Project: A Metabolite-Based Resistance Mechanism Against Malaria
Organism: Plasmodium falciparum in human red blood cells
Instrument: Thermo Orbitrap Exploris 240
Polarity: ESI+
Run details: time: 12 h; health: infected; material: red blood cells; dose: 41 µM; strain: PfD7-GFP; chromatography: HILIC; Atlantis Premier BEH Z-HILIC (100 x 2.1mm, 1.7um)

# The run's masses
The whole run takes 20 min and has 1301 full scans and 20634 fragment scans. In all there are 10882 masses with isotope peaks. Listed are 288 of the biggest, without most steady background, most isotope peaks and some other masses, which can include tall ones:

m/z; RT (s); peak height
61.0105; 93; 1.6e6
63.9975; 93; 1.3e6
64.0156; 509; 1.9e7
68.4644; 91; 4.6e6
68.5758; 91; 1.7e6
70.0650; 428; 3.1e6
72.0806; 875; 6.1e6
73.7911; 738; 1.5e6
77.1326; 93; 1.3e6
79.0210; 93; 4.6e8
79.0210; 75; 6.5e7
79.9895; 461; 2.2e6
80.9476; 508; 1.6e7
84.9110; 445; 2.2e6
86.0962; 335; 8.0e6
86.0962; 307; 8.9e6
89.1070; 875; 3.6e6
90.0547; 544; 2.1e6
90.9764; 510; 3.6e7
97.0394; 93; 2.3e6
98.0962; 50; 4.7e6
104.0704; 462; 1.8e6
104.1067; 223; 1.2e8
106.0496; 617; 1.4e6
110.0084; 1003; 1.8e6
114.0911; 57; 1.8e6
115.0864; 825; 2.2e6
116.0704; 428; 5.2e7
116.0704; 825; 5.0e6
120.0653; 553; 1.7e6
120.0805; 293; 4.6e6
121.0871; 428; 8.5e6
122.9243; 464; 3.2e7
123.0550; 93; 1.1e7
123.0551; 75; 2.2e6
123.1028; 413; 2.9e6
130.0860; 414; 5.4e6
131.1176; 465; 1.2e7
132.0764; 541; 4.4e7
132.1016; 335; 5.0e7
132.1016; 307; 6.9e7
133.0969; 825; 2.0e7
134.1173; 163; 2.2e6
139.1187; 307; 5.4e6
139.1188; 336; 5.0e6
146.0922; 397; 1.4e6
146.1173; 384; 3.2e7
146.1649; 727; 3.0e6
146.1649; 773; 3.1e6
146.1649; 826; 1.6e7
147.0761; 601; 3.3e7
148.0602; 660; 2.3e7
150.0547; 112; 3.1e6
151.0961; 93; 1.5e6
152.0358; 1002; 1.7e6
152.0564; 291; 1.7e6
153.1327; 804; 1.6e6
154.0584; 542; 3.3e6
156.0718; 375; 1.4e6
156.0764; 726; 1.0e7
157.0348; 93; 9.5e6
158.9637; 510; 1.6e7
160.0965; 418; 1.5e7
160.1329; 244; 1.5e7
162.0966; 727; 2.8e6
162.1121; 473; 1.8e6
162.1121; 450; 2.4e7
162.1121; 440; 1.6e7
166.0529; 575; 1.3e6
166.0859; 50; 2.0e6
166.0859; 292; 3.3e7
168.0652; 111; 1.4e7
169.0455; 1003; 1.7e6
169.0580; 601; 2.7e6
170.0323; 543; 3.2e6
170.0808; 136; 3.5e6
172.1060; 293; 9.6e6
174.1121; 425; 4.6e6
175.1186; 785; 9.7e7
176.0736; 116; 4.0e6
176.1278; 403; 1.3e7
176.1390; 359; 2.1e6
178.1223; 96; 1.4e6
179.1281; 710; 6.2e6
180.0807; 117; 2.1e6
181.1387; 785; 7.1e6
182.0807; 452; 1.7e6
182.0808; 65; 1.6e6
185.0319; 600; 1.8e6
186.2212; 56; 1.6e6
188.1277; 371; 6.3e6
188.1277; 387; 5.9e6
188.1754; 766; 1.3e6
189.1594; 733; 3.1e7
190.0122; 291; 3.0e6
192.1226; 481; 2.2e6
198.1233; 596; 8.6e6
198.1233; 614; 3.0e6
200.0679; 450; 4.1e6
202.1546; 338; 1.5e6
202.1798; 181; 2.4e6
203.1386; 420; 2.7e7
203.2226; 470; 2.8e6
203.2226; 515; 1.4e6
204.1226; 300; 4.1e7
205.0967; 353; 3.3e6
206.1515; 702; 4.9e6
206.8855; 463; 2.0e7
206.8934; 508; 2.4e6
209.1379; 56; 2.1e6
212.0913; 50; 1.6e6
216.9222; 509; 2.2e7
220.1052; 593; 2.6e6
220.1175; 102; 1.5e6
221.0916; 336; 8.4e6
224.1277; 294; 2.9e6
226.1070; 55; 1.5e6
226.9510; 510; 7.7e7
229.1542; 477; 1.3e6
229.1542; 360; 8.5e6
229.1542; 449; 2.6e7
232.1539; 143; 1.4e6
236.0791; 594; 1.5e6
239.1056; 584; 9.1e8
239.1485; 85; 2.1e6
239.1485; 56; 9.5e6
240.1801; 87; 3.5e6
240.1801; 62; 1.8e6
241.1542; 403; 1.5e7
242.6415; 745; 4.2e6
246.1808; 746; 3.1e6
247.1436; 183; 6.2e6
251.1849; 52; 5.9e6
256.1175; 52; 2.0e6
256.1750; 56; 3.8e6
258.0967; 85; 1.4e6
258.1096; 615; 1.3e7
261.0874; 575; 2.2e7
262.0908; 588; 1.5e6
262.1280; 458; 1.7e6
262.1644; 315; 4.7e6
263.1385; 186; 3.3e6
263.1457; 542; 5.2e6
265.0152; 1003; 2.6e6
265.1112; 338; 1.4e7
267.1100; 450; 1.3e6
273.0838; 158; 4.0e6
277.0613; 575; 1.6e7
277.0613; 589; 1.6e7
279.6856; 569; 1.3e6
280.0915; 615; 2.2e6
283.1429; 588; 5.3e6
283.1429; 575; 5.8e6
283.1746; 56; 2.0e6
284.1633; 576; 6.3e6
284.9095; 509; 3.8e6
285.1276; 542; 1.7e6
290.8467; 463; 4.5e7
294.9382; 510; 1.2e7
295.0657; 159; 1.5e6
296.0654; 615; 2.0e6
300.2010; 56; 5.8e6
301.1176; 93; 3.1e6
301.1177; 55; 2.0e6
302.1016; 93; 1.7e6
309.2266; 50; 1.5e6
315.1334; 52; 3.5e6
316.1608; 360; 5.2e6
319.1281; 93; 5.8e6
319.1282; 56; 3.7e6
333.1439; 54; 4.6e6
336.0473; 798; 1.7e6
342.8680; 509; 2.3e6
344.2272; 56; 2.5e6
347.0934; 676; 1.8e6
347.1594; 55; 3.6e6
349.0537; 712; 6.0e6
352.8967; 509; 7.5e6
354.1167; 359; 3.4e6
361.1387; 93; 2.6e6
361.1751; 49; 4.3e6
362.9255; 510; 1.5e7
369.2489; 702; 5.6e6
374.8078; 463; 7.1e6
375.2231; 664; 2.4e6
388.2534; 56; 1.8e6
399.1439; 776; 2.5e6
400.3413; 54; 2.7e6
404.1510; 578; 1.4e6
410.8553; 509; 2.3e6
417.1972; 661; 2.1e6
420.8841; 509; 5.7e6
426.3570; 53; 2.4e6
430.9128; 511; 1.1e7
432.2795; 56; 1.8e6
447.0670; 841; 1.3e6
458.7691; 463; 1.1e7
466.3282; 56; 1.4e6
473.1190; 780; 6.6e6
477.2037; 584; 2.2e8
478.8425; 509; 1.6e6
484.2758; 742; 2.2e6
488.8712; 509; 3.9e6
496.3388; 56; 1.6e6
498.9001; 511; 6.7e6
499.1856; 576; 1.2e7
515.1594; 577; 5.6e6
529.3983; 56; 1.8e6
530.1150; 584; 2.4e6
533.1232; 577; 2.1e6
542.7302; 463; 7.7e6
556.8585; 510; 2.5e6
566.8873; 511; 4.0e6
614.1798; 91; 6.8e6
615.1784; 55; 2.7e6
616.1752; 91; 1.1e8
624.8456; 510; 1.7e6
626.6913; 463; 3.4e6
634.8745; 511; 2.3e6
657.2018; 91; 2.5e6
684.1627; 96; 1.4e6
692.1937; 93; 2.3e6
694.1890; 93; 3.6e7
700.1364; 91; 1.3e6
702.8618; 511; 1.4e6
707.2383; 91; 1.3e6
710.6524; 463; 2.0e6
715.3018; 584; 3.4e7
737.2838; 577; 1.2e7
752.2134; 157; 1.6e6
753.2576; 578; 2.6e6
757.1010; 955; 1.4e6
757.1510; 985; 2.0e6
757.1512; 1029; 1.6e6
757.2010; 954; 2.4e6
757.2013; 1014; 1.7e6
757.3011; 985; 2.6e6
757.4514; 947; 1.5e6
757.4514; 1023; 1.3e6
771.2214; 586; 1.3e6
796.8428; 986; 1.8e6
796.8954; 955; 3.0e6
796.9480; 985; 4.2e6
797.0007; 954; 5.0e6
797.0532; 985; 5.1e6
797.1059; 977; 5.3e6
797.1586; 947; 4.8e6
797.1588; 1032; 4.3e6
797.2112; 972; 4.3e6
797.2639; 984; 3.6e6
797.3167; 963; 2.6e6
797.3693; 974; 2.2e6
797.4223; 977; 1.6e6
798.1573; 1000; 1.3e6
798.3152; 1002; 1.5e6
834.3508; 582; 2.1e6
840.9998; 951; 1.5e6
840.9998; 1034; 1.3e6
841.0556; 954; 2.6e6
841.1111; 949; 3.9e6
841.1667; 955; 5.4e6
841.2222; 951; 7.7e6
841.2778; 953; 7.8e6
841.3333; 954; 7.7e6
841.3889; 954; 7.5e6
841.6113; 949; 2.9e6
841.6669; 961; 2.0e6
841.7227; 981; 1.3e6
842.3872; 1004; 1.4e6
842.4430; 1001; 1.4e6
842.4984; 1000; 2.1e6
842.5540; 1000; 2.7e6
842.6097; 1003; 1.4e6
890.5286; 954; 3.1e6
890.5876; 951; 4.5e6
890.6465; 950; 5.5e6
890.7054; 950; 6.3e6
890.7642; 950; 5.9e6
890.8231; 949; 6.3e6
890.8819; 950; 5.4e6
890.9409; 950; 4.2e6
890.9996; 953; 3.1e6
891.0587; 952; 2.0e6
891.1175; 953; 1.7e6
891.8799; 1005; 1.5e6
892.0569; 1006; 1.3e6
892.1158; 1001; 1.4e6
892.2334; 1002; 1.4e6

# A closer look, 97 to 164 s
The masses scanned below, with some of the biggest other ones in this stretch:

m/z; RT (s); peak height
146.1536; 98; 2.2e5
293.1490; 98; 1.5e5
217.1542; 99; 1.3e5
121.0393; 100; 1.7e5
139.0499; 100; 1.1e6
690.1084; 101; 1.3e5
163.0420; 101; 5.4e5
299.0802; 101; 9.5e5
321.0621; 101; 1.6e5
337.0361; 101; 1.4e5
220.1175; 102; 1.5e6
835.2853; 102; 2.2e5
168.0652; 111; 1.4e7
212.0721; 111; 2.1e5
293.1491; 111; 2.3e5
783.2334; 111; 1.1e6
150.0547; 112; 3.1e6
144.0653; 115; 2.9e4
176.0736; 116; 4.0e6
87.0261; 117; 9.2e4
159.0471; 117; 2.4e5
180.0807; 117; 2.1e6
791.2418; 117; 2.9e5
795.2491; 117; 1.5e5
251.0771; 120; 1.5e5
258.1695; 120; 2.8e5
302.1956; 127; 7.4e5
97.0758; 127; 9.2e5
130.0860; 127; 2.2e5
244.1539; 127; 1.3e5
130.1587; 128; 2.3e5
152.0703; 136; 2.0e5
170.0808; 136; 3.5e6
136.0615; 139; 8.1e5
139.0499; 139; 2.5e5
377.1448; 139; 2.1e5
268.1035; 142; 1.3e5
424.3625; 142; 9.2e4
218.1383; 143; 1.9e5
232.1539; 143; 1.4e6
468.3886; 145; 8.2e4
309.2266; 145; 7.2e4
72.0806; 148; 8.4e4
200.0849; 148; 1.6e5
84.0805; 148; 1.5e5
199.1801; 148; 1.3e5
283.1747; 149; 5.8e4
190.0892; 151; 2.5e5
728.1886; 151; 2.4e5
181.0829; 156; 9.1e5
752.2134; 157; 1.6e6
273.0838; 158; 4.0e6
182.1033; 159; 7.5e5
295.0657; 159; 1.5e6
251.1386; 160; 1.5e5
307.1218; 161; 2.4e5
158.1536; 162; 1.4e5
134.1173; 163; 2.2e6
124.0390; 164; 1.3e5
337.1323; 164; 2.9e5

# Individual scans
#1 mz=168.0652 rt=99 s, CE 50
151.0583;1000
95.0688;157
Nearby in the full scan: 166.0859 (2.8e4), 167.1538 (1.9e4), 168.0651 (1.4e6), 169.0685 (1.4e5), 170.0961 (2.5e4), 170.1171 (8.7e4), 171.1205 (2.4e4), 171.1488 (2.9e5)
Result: Tentative composition C8H10NO3+. Some main peaks are unassigned, so the spectrum may be mixed.

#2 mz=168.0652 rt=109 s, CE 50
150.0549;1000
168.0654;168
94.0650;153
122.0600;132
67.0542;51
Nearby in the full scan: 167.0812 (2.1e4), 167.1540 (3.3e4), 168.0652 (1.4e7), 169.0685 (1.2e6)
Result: Ion C8H10NO3+, likely [M+H]+ of C8H9NO3; structure open.
Fragment ions:
168.0654: C8H10NO3+ (precursor)
150.0549: C8H8NO2+ (loss of H2O)
122.0600: C7H8NO+ (loss of CH2O2)
94.0650: C6H8N+ (loss of C2H2O3)
67.0542: C5H7+ (loss of C3H3NO3)
Possible structures for C8H9NO3 [M+H]+ (probability):
Pyridoxal, Cc1ncc(CO)c(C=O)c1O: 15%
not listed: 85%

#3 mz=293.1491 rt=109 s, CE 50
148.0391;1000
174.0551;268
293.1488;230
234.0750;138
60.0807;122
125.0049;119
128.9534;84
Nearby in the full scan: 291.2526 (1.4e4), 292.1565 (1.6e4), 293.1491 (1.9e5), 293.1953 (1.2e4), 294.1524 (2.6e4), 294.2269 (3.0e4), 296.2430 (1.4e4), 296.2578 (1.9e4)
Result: Ion formula C15H21N2O4+; adduct and structure open.
Fragment ions:
293.1488: C15H21N2O4+ (precursor)
234.0750: C12H12NO4+ (loss of C3H9N)
174.0551: C10H8NO2+ (loss of C5H13NO2)
148.0391: C8H6NO2+ (loss of C7H15NO2)
60.0807: C3H10N+

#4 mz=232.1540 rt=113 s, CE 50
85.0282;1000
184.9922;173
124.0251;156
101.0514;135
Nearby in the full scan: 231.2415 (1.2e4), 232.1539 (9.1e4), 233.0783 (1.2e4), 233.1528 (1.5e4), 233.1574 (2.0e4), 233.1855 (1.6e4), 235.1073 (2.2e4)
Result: Ion formula C11H22NO4+; adduct and structure open.
Fragment ions:
85.0282: C4H5O2+ (loss of C7H17NO2)

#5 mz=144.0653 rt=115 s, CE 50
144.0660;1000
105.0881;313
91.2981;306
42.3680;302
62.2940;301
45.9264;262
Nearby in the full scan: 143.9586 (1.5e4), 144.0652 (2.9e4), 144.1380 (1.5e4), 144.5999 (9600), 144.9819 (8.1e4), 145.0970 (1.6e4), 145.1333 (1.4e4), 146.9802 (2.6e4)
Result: Ion formula C6H10NO3+; adduct and structure open. This scan alone may not settle the call. Some main peaks are unassigned, so the spectrum may be mixed. The spectrum may be mixed.

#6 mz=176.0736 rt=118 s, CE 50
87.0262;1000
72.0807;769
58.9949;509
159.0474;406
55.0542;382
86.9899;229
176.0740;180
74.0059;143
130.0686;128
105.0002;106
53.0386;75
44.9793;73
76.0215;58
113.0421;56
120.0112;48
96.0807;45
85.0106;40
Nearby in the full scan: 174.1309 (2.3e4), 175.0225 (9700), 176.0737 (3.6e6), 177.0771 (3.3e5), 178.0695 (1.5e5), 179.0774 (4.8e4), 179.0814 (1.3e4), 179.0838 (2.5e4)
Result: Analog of S-allyl-L-cysteine (C=CCSCC(N)C(=O)O); mass difference +14.0157, +CH2. So [M+H]+ of C7H13NO2S. The formula is firmer than the structure.
Fragment ions:
176.0740: C7H14NO2S+ (precursor)
159.0474: C7H11O2S+ (loss of NH3)
130.0686: C6H12NS+ (loss of CH2O2)
120.0112: C3H6NO2S+ (loss of C4H8)
113.0421: C6H9S+ (loss of CH5NO2)
87.0262: C4H7S+ (loss of C3H7NO2)
86.9899: C3H3OS+ (loss of C4H11NO)
74.0059: C2H4NS+ (loss of C5H10O2)
58.9949: C2H3S+ (loss of C5H11NO2)
55.0542: C4H7+ (loss of C3H7NO2S)
44.9793: CHS+ (loss of C6H13NO2)

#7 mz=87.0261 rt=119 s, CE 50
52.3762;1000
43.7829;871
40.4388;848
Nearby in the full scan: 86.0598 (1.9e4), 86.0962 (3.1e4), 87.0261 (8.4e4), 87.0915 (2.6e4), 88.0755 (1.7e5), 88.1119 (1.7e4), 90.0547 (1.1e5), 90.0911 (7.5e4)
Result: Elutes with scan 6, whose fragments include this mass, so it may be a piece formed before the scan. Without that clue: Tentative composition C4H7S+. May be an in-source fragment. Some main peaks are unassigned, so the spectrum may be mixed.

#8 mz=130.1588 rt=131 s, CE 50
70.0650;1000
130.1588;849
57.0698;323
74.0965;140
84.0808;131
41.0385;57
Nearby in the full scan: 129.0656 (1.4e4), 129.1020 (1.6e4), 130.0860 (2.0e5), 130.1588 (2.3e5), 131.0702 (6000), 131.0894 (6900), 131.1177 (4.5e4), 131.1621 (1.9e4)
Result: Ion formula C8H20N+; adduct and structure open.

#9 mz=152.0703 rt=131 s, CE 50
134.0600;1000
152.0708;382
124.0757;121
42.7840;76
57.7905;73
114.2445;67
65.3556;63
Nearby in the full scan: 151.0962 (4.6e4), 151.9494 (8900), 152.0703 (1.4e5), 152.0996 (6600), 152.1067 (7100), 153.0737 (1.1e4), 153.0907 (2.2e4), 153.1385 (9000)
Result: Ion formula C8H10NO2+; adduct and structure open.
Fragment ions:
152.0708: C8H10NO2+ (precursor)
134.0600: C8H8NO+ (loss of H2O)
124.0757: C7H10NO+ (loss of CO)

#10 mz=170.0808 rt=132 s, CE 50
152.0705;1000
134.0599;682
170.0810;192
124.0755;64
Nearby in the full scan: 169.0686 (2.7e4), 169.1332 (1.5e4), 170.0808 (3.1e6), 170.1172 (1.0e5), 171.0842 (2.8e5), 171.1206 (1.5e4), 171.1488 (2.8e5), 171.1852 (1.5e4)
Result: [M+H]+, C8H11NO3, Cc1ncc(CO)c(CO)c1O, pyridoxine [level 2].
Fragment ions:
170.0810: C8H12NO3+ (precursor)
152.0705: C8H10NO2+ (loss of H2O)
134.0599: C8H8NO+ (loss of 2 H2O)
124.0755: C7H10NO+ (loss of CH2O2)

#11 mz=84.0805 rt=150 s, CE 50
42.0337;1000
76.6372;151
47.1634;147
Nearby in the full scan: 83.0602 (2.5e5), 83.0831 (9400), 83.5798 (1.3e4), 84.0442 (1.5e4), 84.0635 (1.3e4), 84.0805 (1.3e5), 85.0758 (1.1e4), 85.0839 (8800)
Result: Ion formula C5H10N+; adduct and structure open. This scan alone may not settle the call.
Fragment ions:
42.0337: C2H4N+ (loss of C3H6)
Possible structures for C5H9N [M+H]+ (probability):
Pentanenitrile, CCCCC#N: 20%
not listed: 80%

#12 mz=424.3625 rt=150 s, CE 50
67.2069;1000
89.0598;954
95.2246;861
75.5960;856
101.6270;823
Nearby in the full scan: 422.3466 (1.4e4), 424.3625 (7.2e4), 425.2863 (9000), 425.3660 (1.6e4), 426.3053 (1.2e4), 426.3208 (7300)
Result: Tentative composition C22H50NO6+. This scan alone may not settle the call. Some main peaks are unassigned, so the spectrum may be mixed.

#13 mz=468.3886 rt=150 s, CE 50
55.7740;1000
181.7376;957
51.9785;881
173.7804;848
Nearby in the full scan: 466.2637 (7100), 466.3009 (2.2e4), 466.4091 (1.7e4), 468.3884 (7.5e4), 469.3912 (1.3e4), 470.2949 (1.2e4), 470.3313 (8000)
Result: Tentative composition C24H54NO7+. This scan alone may not settle the call. Some main peaks are unassigned, so the spectrum may be mixed.

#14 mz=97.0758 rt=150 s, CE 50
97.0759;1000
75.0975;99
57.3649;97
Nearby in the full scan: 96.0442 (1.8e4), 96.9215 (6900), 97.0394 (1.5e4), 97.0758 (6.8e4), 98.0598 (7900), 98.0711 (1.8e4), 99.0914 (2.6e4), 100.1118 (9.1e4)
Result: Ion formula C5H9N2+; adduct and structure open. This scan alone may not settle the call.

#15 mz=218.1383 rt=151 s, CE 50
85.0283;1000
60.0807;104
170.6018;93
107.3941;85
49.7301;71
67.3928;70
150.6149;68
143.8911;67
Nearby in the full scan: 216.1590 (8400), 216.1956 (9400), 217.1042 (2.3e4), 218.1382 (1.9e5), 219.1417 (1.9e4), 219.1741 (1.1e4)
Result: Ion formula C10H20NO4+; adduct and structure open.
Fragment ions:
85.0283: C4H5O2+ (loss of C6H15NO2)
60.0807: C3H10N+ (loss of C7H10O4)

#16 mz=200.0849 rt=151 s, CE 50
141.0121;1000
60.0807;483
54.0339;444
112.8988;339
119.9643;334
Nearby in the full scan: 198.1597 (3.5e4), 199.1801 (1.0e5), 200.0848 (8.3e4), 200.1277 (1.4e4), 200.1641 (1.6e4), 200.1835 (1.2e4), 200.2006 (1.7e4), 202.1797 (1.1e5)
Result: Ion C8H14N3OS+, likely [M+H]+ of C8H13N3OS; structure open. Class: Azoles.
Fragment ions:
141.0121: C5H5N2OS+ (loss of C3H9N)
60.0807: C3H10N+ (loss of C5H4N2OS)
54.0339: C3H4N+ (loss of C5H10N2OS)

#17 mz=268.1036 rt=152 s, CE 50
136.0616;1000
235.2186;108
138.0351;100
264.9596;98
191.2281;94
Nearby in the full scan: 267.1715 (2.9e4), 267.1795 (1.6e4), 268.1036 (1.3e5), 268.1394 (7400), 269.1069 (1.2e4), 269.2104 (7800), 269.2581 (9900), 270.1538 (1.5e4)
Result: Tentative composition C10H14N5O4+.
Fragment ions:
136.0616: C5H6N5+ (loss of C5H8O4)
Possible structures for C10H13N5O4 [M+H]+ (probability):
2-(hydroxymethyl)-5-(2-imino-1H-purin-9-yl)oxolane-3,4-diol, N=c1nc2c(c[nH]1)ncn2C1OC(CO)C(O)C1O: 15%
Adenosine, Nc1ncnc2c1ncn2C1OC(CO)C(O)C1O: 5%
2-(6-aminopurin-9-yl)oxane-3,4,5-triol, Nc1ncnc2c1ncn2C1OCC(O)C(O)C1O: 3%
not listed: 77%

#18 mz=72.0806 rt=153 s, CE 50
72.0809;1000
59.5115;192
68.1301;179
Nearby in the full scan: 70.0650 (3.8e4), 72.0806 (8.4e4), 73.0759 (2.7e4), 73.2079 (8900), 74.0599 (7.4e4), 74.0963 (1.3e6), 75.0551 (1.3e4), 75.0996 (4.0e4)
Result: Ion formula C4H10N+; adduct and structure open. This scan alone may not settle the call.

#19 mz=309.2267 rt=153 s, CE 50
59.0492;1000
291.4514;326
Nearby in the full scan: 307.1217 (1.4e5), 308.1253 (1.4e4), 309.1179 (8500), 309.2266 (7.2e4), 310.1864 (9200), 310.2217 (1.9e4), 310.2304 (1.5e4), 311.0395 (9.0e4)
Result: Ion formula C15H33O6+; adduct and structure open. This scan alone may not settle the call.
Fragment ions:
59.0492: C3H7O+
Possible structures for C15H32O6 [M+H]+ (probability):
PPG (5), CC(O)COC(C)COC(C)COC(C)COC(C)CO: 38%
1,2,3-Tris((1-ethoxy)ethoxy)propane, CCOC(C)OCC(COC(C)OCC)OC(C)OCC: 6%
CC(O)COC(C)COCC(C)OCC(C)OCC(C)O: 5%
not listed: 51%

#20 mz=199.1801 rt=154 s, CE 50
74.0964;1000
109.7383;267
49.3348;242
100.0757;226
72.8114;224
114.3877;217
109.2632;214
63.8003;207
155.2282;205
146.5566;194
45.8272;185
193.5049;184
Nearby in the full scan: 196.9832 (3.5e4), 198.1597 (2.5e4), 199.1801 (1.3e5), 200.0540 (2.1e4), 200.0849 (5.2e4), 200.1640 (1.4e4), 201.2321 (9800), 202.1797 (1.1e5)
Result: Ion C11H23N2O+, likely [M+H]+ of C11H22N2O; structure open. Some main peaks are unassigned, so the spectrum may be mixed.

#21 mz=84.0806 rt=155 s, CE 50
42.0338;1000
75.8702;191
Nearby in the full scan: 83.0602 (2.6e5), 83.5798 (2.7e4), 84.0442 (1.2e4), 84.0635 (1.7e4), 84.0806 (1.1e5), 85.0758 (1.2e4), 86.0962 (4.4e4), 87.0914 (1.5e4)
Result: Ion formula C5H10N+; adduct and structure open. This scan alone may not settle the call.
Fragment ions:
42.0338: C2H4N+ (loss of C3H6)

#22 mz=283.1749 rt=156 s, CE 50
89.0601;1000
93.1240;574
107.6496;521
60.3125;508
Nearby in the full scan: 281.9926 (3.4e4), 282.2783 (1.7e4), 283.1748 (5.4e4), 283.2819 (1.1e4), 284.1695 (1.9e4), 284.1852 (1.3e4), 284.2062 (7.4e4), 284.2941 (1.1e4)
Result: Ion formula C12H27O7+; adduct and structure open. This scan alone may not settle the call. Some main peaks are unassigned, so the spectrum may be mixed.

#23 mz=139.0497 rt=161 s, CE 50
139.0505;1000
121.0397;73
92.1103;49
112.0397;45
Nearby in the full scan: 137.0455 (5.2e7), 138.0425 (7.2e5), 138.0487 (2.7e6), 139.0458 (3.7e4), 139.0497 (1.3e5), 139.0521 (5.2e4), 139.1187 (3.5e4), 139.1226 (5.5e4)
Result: Ion C6H7N2O2+, likely [M+H]+ of C6H6N2O2; structure open. The spectrum may be mixed.
Fragment ions:
139.0505: C6H7N2O2+ (precursor)
121.0397: C6H5N2O+ (loss of H2O)
112.0397: C5H6NO2+ (loss of HCN)
Possible structures for C6H6N2O2 [M+H]+ (probability):
2-aminonicotinic acid, Nc1ncccc1C(=O)O: 24%
not listed: 76%

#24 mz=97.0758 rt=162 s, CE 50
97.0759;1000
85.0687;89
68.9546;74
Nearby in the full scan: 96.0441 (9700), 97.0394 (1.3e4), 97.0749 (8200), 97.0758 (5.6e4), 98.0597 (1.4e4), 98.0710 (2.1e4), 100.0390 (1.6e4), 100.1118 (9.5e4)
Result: Ion formula C5H9N2+; adduct and structure open. This scan alone may not settle the call.

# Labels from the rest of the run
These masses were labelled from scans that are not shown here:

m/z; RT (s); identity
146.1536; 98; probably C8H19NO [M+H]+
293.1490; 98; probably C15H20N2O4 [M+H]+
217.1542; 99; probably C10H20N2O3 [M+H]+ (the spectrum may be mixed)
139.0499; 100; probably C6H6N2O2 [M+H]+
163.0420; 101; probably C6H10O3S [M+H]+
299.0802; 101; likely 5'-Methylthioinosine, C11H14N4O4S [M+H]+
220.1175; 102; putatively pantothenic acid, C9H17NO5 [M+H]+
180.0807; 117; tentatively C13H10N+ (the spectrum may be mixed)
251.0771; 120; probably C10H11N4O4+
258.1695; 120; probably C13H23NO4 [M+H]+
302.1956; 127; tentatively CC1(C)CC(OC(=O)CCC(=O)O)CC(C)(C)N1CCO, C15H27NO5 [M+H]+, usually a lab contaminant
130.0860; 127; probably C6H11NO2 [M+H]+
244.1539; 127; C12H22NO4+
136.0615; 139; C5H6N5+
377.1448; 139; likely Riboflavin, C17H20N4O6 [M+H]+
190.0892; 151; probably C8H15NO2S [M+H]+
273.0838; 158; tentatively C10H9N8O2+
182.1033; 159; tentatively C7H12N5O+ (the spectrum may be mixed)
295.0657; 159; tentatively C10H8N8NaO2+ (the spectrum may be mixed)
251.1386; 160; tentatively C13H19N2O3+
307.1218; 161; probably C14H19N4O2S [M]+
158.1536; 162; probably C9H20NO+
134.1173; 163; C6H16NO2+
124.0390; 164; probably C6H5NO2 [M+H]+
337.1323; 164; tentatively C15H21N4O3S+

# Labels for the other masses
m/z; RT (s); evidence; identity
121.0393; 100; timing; probably [M+H-H2O]+ of the molecule that gives 139.0499 (C6H6N2O2)
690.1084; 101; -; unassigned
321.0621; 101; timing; probably [M+Na]+ of the molecule that gives 299.0802 (likely 5'-Methylthioinosine)
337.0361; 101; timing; probably [M+K]+ of the molecule that gives 299.0802 (likely 5'-Methylthioinosine)
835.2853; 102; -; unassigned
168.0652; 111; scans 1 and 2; probably C8H9NO3 [M+H]+
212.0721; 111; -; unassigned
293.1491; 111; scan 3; C15H21N2O4+
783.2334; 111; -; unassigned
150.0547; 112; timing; probably [M+H-H2O]+ of the molecule that gives 168.0652 (C8H9NO3)
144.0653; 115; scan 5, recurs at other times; probably C6H10NO3+ (the spectrum may be mixed) (perhaps background, or a peak's tail)
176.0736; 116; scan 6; probably C7H13NO2S [M+H]+
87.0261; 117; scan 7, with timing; C4H7S+, probably an in-source fragment of the molecule that gives 176.0736 (C7H13NO2S)
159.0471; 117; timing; probably [M+H-NH3]+ of the molecule that gives 176.0736 (C7H13NO2S)
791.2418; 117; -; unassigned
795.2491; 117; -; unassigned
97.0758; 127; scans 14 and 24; probably C5H9N2+
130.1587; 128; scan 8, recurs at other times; probably C8H20N+ (perhaps background, or a peak's tail)
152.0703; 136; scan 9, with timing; probably [M+H-H2O]+ of the molecule that gives 170.0808 (putatively pyridoxine)
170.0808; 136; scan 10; putatively pyridoxine, C8H11NO3 [M+H]+
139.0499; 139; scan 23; probably C6H6N2O2 [M+H]+ (the spectrum may be mixed)
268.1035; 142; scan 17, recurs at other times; tentatively C10H14N5O4+ (perhaps background, or a peak's tail)
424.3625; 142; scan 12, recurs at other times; tentatively C22H50NO6+ (the spectrum may be mixed) (perhaps background, or a peak's tail)
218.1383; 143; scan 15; C10H20NO4+
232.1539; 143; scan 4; C11H22NO4+
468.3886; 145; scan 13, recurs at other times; tentatively C24H54NO7+ (the spectrum may be mixed) (perhaps background, or a peak's tail)
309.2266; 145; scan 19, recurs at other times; probably C15H33O6+ (perhaps background, or a peak's tail)
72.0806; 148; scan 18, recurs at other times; probably C4H10N+ (perhaps background, or a peak's tail)
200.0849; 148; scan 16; probably C8H13N3OS [M+H]+
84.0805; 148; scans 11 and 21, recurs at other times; probably C5H10N+ (perhaps background, or a peak's tail)
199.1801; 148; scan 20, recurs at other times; probably C11H22N2O [M+H]+ (the spectrum may be mixed) (perhaps background, or a peak's tail)
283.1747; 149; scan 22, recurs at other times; probably C12H27O7+ (the spectrum may be mixed) (perhaps background, or a peak's tail)
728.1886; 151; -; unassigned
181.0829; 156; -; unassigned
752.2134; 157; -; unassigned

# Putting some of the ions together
- At 100 s, 2 masses probably come from one molecule, C6H6N2O2: 139.0499 [M+H]+ and 121.0393 [M+H-H2O]+.
- At 101 s, 3 masses probably come from one molecule, likely 5'-Methylthioinosine (C11H14N4O4S): 299.0802 [M+H]+, 321.0621 [M+Na]+ and 337.0361 [M+K]+.
- At 111 s, 2 masses probably come from one molecule, C8H9NO3: 168.0652 [M+H]+ and 150.0547 [M+H-H2O]+.
- At 116 s, 3 masses probably come from one molecule, C7H13NO2S: 176.0736 [M+H]+, 159.0471 [M+H-NH3]+ and 87.0261 fragment.
- At 136 s, 2 masses probably come from one molecule, putatively pyridoxine (C8H11NO3): 170.0808 [M+H]+ and 152.0703 [M+H-H2O]+.